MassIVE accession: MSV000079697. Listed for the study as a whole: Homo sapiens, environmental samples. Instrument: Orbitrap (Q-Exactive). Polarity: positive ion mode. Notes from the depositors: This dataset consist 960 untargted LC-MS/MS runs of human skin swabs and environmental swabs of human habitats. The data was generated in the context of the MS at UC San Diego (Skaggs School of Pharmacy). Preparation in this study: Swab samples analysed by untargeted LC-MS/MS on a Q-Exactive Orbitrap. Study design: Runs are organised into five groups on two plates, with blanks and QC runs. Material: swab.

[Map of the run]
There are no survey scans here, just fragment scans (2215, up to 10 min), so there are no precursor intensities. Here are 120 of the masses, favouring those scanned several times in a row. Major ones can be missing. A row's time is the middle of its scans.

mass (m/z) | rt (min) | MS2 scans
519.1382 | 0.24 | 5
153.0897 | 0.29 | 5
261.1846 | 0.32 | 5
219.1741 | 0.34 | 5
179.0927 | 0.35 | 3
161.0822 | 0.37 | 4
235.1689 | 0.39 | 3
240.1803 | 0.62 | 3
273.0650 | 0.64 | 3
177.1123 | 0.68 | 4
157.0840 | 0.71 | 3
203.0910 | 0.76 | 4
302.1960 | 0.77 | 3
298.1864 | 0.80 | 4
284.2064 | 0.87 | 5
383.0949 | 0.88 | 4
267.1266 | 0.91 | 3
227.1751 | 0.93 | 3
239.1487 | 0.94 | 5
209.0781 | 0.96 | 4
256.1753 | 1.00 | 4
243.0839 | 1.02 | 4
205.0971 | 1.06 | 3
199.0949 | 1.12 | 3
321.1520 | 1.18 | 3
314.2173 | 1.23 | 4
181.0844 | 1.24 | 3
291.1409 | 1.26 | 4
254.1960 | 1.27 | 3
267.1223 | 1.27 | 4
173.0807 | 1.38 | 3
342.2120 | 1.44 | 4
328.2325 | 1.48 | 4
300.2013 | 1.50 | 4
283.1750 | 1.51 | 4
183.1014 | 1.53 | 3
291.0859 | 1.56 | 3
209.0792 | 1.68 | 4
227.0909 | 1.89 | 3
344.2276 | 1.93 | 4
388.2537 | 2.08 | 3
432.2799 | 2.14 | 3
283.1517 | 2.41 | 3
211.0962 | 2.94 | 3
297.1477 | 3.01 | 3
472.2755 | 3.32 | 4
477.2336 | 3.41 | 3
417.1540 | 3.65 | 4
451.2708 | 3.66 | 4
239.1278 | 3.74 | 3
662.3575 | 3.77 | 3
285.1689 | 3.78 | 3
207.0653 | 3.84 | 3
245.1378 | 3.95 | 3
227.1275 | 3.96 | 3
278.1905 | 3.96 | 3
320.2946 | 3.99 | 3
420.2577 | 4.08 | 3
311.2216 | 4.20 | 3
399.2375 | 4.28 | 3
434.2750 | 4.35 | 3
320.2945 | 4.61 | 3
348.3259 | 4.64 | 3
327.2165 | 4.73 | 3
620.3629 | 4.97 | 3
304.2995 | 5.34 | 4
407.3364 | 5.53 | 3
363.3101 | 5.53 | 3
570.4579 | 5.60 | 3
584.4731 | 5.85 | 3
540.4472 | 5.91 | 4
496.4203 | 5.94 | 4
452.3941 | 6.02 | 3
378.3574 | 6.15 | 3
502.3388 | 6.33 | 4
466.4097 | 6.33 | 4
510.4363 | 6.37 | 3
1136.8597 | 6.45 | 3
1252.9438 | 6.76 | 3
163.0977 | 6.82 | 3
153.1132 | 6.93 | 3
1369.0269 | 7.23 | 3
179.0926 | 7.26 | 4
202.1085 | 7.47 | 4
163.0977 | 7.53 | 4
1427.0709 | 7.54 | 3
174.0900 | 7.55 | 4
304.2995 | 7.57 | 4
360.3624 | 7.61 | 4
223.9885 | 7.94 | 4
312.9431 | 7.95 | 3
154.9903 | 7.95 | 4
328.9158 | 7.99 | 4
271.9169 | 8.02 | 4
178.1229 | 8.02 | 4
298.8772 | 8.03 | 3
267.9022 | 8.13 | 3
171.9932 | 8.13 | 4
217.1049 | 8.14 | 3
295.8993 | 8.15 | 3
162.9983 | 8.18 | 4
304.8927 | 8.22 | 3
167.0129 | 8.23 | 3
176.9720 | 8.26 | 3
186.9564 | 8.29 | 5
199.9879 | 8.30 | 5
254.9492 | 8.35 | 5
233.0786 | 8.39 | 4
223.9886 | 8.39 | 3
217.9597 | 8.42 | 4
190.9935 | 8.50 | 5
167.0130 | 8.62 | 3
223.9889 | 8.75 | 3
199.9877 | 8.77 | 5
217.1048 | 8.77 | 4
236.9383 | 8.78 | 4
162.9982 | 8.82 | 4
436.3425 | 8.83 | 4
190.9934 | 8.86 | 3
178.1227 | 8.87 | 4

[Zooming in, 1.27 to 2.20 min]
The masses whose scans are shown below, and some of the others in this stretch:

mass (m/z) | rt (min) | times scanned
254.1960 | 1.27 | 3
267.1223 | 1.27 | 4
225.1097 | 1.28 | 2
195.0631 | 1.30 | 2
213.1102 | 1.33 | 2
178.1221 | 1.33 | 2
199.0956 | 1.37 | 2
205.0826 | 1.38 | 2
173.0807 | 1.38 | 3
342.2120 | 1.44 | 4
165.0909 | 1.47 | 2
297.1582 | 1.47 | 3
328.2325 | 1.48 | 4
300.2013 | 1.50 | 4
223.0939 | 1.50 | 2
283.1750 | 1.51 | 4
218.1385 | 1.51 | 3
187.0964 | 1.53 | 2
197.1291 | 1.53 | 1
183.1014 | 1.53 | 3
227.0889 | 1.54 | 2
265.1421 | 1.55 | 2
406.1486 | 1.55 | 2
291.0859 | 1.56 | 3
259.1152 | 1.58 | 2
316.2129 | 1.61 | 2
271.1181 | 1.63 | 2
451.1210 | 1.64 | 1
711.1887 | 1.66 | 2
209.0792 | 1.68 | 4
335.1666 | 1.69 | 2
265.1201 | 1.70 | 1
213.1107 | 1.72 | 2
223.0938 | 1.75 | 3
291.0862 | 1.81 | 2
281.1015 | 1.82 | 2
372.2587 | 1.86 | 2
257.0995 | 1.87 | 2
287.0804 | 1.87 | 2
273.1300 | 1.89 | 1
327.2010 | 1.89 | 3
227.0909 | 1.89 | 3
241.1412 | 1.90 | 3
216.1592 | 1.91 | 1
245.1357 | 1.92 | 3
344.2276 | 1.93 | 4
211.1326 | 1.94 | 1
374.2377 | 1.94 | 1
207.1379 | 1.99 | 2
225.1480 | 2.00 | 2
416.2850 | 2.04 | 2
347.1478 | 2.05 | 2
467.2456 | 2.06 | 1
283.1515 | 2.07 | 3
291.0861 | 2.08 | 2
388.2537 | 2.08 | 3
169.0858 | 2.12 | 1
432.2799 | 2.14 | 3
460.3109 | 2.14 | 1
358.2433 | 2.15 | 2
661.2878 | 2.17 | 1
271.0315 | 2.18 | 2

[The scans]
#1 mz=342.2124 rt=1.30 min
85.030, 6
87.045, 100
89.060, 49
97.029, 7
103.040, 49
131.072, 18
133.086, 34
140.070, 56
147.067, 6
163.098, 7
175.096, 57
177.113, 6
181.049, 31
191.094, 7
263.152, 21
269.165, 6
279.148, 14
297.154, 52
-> The ion is C14H32NO8+.

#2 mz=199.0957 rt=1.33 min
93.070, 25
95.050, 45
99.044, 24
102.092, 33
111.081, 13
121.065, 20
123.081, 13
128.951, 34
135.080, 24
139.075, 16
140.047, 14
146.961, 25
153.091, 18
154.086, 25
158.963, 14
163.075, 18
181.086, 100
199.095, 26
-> Likely formula C10H14O4 ([M+H]+, ion C10H15O4+).

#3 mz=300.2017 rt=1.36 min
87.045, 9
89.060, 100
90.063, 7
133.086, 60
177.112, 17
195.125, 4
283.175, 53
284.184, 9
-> Best structure, with high confidence: Hexaethylene glycol, OCCOCCOCCOCCOCCOCCO (C12H26O7, [M+NH4]+). Likely class: Organooxygen compounds.
Structure candidates for C12H26O7 [M+NH4]+, most likely first:
Hexaethylene glycol, OCCOCCOCCOCCOCCOCCO (0.93)
not listed (0.07)

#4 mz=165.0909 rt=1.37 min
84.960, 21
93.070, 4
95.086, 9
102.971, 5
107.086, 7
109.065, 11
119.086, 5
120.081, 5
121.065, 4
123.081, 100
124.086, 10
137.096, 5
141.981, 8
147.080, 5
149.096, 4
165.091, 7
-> The ion is C10H13O2+. Possibly formed in the source.

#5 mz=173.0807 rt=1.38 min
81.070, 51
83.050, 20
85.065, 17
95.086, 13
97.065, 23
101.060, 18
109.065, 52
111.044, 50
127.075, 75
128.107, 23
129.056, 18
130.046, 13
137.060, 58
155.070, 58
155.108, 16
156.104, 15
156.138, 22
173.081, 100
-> The ion is C8H13O4+.

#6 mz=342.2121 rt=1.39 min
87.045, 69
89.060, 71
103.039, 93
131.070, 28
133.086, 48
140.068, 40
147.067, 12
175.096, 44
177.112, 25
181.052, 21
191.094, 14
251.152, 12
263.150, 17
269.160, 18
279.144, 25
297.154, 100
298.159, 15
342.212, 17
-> Likely formula C14H28O8 ([M+NH4]+, ion C14H32NO8+).

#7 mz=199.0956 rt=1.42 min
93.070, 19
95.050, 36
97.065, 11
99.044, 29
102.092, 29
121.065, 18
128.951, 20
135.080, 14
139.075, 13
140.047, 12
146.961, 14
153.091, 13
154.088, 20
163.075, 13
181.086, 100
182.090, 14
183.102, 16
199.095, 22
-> Likely formula C10H14O4 ([M+H]+, ion C10H15O4+).

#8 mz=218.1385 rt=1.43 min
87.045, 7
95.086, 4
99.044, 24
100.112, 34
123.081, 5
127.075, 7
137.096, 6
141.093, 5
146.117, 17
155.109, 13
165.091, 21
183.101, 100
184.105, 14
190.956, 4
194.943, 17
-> The ion is C10H20NO4+.

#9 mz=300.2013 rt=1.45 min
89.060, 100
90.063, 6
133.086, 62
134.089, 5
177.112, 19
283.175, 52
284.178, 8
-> Best structure, with high confidence: Hexaethylene glycol, OCCOCCOCCOCCOCCOCCO (C12H26O7, [M+NH4]+). Likely class: Organooxygen compounds.
Structure candidates for C12H26O7 [M+NH4]+, most likely first:
Hexaethylene glycol, OCCOCCOCCOCCOCCOCCO (0.94)
not listed (0.06)

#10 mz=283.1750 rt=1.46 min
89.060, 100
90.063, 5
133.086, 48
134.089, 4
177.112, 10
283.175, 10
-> Elutes with scan 3, and the two masses fit one molecule, C12H26O7, as [M+NH4]+ there and [M+H]+ here. C12H26O7, seen as [M+H]+. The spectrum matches Hexaethylene glycol, O(CCOCCOCCO)CCOCCOCCO (MSI level 2). No standard was run, so an isomer is possible. (Organooxygen compounds)

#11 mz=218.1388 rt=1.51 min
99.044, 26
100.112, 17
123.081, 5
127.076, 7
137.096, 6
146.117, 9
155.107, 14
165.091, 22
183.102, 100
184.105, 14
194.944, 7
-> The ion is C10H20NO4+.

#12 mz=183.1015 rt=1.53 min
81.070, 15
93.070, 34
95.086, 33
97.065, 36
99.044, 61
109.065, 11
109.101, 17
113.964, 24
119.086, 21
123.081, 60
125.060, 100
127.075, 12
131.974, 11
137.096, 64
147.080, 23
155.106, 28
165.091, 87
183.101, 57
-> The ion is C10H15O3+. Possibly formed in the source.

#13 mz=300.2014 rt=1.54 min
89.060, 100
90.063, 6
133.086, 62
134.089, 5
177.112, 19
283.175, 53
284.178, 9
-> Best structure, with high confidence: Hexaethylene glycol, OCCOCCOCCOCCOCCOCCO (C12H26O7, [M+NH4]+). Likely class: Organooxygen compounds.
Structure candidates for C12H26O7 [M+NH4]+, most likely first:
Hexaethylene glycol, OCCOCCOCCOCCOCCOCCO (0.94)
not listed (0.06)

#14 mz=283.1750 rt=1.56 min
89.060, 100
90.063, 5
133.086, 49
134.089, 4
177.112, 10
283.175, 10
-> This mass peaks at the same time as that of scan 3, and together they fit one molecule, C12H26O7, as [M+NH4]+ there and [M+H]+ here. [M+H]+ of Hexaethylene glycol (C12H26O7); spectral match. OCCOCCOCCOCCOCCOCCO. Class: Organic oxygen compounds > Organooxygen compounds.

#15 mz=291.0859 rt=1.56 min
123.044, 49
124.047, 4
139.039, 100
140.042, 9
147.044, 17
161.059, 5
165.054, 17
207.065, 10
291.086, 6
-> [M+H]+, C15H14O6, Oc1cc(O)c2c(c1)OC(c1ccc(O)c(O)c1)C(O)C2, epicatechin [level 2] Could also be 3`,4,4`,5,7-Pentahydroxyflavan (Oc1cc(O)c2c(c1)OC(c1ccc(O)c(O)c1)CC2O). Compound class: Phenylpropanoids and polyketides > Flavonoids.

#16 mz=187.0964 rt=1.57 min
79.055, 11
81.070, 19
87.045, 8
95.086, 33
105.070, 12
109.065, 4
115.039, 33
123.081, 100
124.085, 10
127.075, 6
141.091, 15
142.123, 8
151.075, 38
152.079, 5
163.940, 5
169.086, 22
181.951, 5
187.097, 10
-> The ion is C9H15O4+.

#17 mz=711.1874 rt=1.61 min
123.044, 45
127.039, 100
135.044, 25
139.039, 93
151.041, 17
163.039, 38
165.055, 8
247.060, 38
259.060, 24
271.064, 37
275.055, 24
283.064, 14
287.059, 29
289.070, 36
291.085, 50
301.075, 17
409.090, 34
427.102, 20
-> Likely formula C35H34O16 ([M+H]+, ion C35H35O16+). Likely class: Flavonoids.
Structure candidates for C35H34O16 [M+H]+, most likely first:
Oc1cc(O)c2c(c1)OC(c1ccc(O)c(O)c1)C(OC1OCC(O)C(O)C1O)C2c1c(O)cc(O)c2c1OC(c1ccc(O)c(O)c1)C(O)C2 (in silico) (0.16)
Oc1cc(O)c2c(c1)OC(c1ccc(O)c(O)c1)C(O)C2c1c(OC2OCC(O)C(O)C2O)cc(O)c2c1OC(c1ccc(O)c(O)c1)C(O)C2 (0.06)
not listed (0.78)

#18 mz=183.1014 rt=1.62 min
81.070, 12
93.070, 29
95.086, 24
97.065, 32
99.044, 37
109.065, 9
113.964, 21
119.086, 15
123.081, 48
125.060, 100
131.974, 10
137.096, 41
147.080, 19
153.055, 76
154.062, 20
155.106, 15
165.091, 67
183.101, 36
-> The ion is C10H15O3+.

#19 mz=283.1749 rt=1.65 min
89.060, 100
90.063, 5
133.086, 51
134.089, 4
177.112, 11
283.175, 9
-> This mass peaks at the same time as that of scan 3, and together they fit one molecule, C12H26O7, as [M+NH4]+ there and [M+H]+ here. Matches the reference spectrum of Hexaethylene glycol. Formula C12H26O7, ion [M+H]+, structure OCCOCCOCCOCCOCCOCCO. No standard was run, so an isomer is possible. (Organic oxygen compounds > Organooxygen compounds)

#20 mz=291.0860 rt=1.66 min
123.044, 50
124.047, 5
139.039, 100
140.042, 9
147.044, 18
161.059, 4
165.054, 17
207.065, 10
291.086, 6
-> C15H14O6, seen as [M+H]+. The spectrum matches epicatechin, c1(C2Oc3cc(O)cc(O)c3CC2O)ccc(O)c(O)c1 (MSI level 2). The spectrum does not separate it from 3`,4,4`,5,7-Pentahydroxyflavan (Oc1cc(O)c2c(c1)OC(c1ccc(O)c(O)c1)CC2O). Compound class: Flavonoids.

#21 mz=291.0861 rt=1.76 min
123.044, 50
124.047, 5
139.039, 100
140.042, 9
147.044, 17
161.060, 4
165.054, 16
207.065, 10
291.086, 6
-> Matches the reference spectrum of epicatechin. Formula C15H14O6, ion [M+H]+, structure Oc1cc(O)c2c(c1)OC(c1ccc(O)c(O)c1)C(O)C2. Could also be 3`,4,4`,5,7-Pentahydroxyflavan (Oc1cc(O)c2c(c1)OC(c1ccc(O)c(O)c1)CC2O). Class: Flavonoids.

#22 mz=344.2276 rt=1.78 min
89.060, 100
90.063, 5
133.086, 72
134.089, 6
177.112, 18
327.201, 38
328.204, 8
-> Best structure, with high confidence: heptaethylene glycol, OCCOCCOCCOCCOCCOCCOCCO (C14H30O8, [M+NH4]+). Likely class: Organooxygen compounds.
Structure candidates for C14H30O8 [M+NH4]+, most likely first:
heptaethylene glycol, OCCOCCOCCOCCOCCOCCOCCO (0.96)
not listed (0.04)

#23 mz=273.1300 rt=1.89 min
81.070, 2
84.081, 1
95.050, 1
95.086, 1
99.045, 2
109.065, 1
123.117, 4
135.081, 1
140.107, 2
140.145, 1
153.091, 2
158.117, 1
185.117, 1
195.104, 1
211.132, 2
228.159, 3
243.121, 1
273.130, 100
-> Neutral losses: CH2O to 243.121. Low-mass fragments fit 123.117 C9H15+, 109.065 C7H9O+, 95.086 C7H11+, 95.050 C6H7O+, 81.070 C6H9+.

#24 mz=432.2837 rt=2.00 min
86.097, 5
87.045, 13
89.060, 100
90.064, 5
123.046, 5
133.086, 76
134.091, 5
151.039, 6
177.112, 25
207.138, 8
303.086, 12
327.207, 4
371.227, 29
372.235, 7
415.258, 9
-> Low-mass fragments fit 89.060 C4H9O2+, 87.045 C4H7O2+, 86.097 C5H12N+. Commonly read as 89.060 (polyethylene glycol unit), though other structures fit.

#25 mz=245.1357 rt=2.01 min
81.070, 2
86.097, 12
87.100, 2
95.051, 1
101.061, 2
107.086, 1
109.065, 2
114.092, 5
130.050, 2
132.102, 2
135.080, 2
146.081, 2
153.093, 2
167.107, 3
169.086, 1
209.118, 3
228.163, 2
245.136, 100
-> Low-mass fragments fit 114.092 C6H12NO+, 107.086 C8H11+, 81.070 C6H9+.

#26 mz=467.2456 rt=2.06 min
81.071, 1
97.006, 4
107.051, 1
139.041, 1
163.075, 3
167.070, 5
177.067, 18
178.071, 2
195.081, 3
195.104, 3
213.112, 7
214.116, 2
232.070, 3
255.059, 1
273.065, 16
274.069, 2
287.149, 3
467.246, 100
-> Likely formula C19H40O11 ([M+Na]+, ion C19H40NaO11+). Likely class: Glycerolipids. This ion alone may not settle the call.

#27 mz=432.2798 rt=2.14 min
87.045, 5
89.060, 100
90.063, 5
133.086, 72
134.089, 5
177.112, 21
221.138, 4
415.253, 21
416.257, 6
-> Likely Nonaethylene glycol, OCCOCCOCCOCCOCCOCCOCCOCCOCCO (C18H38O10, [M+NH4]+). Likely class: Organooxygen compounds.
Structure candidates for C18H38O10 [M+NH4]+, most likely first:
Nonaethylene glycol, OCCOCCOCCOCCOCCOCCOCCOCCOCCO (0.88)
not listed (0.12)

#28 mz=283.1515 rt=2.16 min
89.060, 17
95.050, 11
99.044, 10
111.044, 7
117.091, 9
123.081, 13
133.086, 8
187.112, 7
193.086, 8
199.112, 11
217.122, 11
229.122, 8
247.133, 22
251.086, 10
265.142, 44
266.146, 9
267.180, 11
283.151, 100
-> Tentative composition C13H24NaO5+. This scan alone may not settle the call.

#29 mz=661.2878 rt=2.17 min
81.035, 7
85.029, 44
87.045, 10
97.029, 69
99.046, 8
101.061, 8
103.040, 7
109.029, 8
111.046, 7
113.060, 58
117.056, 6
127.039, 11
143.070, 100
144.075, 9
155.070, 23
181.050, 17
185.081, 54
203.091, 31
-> Tentative composition C27H49O18+.

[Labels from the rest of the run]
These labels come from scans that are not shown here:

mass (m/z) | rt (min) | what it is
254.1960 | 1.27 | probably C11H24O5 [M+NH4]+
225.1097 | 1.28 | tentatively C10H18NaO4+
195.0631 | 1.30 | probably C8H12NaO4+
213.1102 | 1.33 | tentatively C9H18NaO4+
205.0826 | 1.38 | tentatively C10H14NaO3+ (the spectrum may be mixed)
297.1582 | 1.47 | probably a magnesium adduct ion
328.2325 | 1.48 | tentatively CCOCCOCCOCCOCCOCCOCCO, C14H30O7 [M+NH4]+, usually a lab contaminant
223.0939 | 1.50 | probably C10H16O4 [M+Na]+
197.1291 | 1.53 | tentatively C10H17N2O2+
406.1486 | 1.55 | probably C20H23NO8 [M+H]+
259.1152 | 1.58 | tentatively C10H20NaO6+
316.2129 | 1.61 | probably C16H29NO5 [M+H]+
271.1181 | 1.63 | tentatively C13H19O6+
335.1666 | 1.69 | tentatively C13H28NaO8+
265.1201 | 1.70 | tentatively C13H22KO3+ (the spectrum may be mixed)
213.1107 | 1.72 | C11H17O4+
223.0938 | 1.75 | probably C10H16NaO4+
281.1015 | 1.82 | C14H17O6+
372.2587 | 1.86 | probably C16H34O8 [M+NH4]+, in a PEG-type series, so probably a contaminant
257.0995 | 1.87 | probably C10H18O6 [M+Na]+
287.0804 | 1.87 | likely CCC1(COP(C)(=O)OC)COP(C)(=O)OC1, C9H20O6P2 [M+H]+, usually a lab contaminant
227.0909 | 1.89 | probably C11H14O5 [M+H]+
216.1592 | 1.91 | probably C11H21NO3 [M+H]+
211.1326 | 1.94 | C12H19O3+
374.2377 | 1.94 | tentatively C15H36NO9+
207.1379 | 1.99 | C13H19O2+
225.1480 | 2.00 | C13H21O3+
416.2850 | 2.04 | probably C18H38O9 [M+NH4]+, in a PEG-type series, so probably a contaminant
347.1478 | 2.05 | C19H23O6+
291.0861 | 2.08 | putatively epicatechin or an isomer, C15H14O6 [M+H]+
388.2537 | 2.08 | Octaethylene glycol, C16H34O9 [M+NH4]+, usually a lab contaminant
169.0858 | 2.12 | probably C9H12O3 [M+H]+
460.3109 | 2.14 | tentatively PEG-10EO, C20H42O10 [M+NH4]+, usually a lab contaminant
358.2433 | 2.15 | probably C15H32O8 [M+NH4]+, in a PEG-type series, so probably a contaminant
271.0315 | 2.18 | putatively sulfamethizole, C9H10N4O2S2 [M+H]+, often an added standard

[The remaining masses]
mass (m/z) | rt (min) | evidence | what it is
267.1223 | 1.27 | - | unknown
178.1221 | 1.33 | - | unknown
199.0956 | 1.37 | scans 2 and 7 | probably C10H14O4 [M+H]+
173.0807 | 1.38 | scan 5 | C8H13O4+
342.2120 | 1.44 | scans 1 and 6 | probably C14H28O8 [M+NH4]+
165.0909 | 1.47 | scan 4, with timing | probably [M+H-2H2O]+ of the molecule that gives 223.0939 (C10H16O4)
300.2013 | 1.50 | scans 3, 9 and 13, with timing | probably [M+NH4]+ of the molecule that gives 283.1750 (putatively Hexaethylene glycol), usually a lab contaminant
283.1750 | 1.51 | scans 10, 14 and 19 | putatively Hexaethylene glycol, C12H26O7 [M+H]+, usually a lab contaminant
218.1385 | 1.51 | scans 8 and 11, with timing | probably [M+NH4]+ of the molecule that gives 223.0939 (C10H16O4)
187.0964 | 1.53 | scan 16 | C9H15O4+
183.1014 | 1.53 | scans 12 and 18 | C10H15O3+
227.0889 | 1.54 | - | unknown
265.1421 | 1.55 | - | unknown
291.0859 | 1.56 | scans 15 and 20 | putatively epicatechin or an isomer, C15H14O6 [M+H]+
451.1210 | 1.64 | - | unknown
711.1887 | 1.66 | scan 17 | probably C35H34O16 [M+H]+
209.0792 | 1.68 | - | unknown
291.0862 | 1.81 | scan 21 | putatively epicatechin or an isomer, C15H14O6 [M+H]+
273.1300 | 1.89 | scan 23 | unknown
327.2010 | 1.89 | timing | probably [M+H]+ of the molecule that gives 344.2276 (heptaethylene glycol), usually a lab contaminant
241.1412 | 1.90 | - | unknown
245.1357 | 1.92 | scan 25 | unknown
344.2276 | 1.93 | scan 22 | heptaethylene glycol, C14H30O8 [M+NH4]+, usually a lab contaminant
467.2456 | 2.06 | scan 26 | probably C19H40O11 [M+Na]+
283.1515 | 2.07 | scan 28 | tentatively C13H24NaO5+
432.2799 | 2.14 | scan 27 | likely Nonaethylene glycol, C18H38O10 [M+NH4]+, usually a lab contaminant
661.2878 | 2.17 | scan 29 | tentatively C27H49O18+

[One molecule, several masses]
- At 1.50 min, 3 masses probably come from one molecule, C10H16O4: 223.0939 [M+Na]+, 218.1385 [M+NH4]+ and 165.0909 [M+H-2H2O]+.
- At 1.51 min, 2 masses probably come from one molecule, putatively Hexaethylene glycol (C12H26O7), usually a lab contaminant: 283.1750 [M+H]+ and 300.2013 [M+NH4]+.
- At 1.93 min, 2 masses probably come from one molecule, heptaethylene glycol (C14H30O8), usually a lab contaminant: 344.2276 [M+NH4]+ and 327.2010 [M+H]+.